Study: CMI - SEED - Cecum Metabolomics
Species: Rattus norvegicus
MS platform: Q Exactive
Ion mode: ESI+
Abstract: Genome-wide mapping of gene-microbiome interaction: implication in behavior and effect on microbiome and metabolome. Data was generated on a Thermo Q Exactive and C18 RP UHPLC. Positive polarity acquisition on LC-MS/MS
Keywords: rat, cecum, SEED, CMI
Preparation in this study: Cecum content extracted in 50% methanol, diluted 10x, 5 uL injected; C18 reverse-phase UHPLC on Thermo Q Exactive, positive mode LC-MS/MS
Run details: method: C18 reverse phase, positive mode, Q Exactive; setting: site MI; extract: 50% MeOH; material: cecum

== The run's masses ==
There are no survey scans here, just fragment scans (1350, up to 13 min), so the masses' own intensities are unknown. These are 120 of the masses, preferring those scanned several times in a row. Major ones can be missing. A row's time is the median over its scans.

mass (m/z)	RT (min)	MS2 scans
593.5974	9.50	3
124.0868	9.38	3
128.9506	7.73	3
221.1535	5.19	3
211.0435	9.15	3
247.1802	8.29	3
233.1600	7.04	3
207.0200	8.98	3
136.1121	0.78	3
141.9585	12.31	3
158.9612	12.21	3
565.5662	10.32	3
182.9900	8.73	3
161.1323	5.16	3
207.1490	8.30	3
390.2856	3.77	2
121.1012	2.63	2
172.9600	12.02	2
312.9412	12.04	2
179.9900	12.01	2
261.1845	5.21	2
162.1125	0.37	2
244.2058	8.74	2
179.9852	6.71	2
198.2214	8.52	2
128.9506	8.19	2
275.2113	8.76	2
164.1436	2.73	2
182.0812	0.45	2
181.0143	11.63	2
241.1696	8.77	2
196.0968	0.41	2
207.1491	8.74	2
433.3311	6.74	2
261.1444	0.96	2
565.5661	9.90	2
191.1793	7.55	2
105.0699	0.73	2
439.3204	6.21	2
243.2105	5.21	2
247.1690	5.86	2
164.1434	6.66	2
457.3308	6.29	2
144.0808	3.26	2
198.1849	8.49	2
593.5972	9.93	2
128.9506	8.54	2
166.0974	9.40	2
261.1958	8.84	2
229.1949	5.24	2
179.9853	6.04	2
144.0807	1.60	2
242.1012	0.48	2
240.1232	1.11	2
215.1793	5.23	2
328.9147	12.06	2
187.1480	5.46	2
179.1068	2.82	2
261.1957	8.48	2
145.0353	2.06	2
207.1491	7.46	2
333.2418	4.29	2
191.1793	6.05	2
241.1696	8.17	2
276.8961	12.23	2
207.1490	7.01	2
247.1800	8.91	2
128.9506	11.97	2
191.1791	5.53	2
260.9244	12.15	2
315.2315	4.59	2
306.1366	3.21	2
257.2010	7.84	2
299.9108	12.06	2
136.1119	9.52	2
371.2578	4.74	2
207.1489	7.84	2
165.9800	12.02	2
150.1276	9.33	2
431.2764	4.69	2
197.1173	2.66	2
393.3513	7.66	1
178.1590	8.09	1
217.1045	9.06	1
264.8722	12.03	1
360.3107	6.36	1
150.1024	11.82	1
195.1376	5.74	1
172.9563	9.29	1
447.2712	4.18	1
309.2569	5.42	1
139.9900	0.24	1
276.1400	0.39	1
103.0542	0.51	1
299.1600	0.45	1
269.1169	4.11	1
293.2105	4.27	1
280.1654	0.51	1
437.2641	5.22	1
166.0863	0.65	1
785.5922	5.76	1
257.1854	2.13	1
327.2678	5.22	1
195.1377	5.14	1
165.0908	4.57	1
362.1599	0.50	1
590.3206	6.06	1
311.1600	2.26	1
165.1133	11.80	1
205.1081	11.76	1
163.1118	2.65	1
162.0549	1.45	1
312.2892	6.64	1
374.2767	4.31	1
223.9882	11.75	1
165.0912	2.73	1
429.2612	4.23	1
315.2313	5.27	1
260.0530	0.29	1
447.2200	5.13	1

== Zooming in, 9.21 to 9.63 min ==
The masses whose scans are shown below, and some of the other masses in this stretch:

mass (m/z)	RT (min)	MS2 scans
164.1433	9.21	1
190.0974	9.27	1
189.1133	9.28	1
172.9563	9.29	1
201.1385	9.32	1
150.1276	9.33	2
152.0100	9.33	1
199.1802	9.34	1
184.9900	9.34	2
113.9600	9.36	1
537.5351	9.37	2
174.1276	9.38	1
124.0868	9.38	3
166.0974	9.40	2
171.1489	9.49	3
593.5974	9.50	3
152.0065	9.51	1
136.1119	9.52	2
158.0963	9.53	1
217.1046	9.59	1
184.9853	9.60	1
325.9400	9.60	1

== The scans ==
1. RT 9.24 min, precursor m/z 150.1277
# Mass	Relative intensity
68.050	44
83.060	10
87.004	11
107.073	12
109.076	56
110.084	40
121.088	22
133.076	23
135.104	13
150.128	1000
Ion formula C10H16N+; adduct and structure open.

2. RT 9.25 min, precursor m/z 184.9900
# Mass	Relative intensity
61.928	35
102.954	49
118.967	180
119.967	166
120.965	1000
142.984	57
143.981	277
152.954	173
Reads as inorganic or metal-containing ion. Confidence 0.80.

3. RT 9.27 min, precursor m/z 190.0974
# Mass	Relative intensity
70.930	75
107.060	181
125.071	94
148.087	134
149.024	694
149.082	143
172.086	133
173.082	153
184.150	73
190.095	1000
Neutral losses: H2O to 172.086, C2H2O to 148.087. By mass alone: 149.082 C7H9N4+, 148.087 C8H10N3+, 107.060 C6H7N2+.

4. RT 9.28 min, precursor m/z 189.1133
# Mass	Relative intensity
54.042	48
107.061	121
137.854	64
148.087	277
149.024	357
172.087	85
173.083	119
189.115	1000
Assigned product ions: 173.083 C9H9N4+, 172.087 C10H10N3+, 148.087 C8H10N3+, 107.061 C6H7N2+. Ion formula C10H13N4+; adduct and structure open. Confidence 0.92.

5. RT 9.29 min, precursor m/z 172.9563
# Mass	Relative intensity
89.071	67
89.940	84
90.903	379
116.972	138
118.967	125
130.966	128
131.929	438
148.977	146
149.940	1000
Reads as inorganic or metal-containing ion. Confidence 0.80.

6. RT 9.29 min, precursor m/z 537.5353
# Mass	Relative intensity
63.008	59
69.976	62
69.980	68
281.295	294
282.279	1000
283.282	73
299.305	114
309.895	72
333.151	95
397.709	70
[M+H]+ of C34H68N2O2; a weak lead is N-[2-(hexadecanoylamino)ethyl]hexadecanamide, CCCCCCCCCCCCCCCC(=O)NCCNC(=O)CCCCCCCCCCCCCCC or something close to it. Confidence 0.53. Class: Fatty Acyls. This scan alone may not settle the call.

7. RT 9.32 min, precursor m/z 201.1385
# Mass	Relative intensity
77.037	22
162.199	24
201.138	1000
Ion formula C13H17N2+; adduct and structure open. This scan alone may not settle the call.

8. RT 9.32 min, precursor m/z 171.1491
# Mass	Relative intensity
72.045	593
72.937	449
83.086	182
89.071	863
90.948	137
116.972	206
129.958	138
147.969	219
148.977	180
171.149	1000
Fragment formulas: 89.071 C3H9N2O+, 83.086 C6H11+, 72.045 C3H6NO+. [M+H]+ of C9H18N2O; best candidate, uncertain: 3-Cyclohexyl-1,1-dimethylurea, CN(C)C(=O)NC1CCCCC1. Confidence 0.59.
Possible structures for C9H18N2O [M+H]+ (probability): 3-Cyclohexyl-1,1-dimethylurea, CN(C)C(=O)NC1CCCCC1, p=0.59; something else, p=0.41

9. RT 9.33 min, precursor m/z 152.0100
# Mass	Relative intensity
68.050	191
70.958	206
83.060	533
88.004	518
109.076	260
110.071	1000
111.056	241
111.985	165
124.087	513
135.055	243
By mass alone: 68.050 C4H6N+.

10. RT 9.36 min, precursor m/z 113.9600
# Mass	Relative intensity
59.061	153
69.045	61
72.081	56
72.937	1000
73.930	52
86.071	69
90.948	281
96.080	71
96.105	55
Reads as inorganic or metal-containing ion. Confidence 0.80.

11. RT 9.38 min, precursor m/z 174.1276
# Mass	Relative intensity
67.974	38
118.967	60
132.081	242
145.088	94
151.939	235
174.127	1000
Ion formula probably C12H16N+. Confidence 0.86.
Possible structures (probability): Pentedrone, CCCC(NC)C(=O)c1ccccc1 as [M+H-H2O]+, p=0.13; 2-methyl-3-propyl-1H-indole, CCCc1c(C)[nH]c2ccccc12 as [M+H]+, p=0.06; something else, p=0.81

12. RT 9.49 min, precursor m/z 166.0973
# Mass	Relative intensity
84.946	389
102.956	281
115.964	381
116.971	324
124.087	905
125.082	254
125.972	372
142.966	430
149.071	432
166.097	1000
Assigned product ions: 149.071 C8H9N2O+, 124.087 C6H10N3+. Ion formula C8H12N3O+; adduct and structure open.

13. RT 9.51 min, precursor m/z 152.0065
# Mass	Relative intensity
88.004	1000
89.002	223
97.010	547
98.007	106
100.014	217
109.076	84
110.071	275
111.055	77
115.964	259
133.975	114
Not annotated.

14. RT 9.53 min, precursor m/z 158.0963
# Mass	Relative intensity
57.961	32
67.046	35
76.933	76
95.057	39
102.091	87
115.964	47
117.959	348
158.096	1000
Reads as inorganic or metal-containing ion. This scan alone may not settle the call. Confidence 0.78.

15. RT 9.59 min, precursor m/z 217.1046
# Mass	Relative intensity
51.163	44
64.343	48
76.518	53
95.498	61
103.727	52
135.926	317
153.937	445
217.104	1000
Reads as inorganic or metal-containing ion. This scan alone may not settle the call. Confidence 0.78.

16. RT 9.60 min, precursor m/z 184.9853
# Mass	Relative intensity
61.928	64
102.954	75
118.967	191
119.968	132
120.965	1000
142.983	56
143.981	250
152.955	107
Reads as inorganic or metal-containing ion. Confidence 0.80.

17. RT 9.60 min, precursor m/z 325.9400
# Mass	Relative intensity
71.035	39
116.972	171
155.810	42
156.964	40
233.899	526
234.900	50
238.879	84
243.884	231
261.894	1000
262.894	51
Reads as inorganic or metal-containing ion. Confidence 0.80.

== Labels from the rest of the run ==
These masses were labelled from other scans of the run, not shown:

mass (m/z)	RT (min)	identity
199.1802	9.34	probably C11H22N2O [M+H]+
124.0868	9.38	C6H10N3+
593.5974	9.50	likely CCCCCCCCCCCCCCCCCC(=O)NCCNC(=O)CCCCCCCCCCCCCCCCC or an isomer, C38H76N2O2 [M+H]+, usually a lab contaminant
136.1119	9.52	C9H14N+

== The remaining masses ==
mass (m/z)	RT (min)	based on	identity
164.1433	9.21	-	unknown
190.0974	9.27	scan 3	unknown
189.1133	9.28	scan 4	C10H13N4+
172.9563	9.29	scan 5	probably an inorganic or metal-containing ion
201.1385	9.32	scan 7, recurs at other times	probably C13H17N2+ (perhaps background, or a peak's tail)
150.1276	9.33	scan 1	probably C10H16N+
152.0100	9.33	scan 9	unknown
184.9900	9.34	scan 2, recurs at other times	probably an inorganic or metal-containing ion (perhaps background, or a peak's tail)
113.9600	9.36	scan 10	probably an inorganic or metal-containing ion
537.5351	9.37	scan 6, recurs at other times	tentatively N-[2-(hexadecanoylamino)ethyl]hexadecanamide or an isomer, C34H68N2O2 [M+H]+, usually a lab contaminant (perhaps background, or a peak's tail)
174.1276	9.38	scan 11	tentatively C12H16N+
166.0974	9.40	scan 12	probably C8H12N3O+
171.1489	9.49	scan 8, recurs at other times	tentatively 3-Cyclohexyl-1,1-dimethylurea, C9H18N2O [M+H]+ (perhaps background, or a peak's tail)
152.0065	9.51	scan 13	unknown
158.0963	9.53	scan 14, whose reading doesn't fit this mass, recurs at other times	unknown (perhaps background, or a peak's tail)
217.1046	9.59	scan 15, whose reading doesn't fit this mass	unknown
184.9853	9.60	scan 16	probably an inorganic or metal-containing ion
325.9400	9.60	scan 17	probably an inorganic or metal-containing ion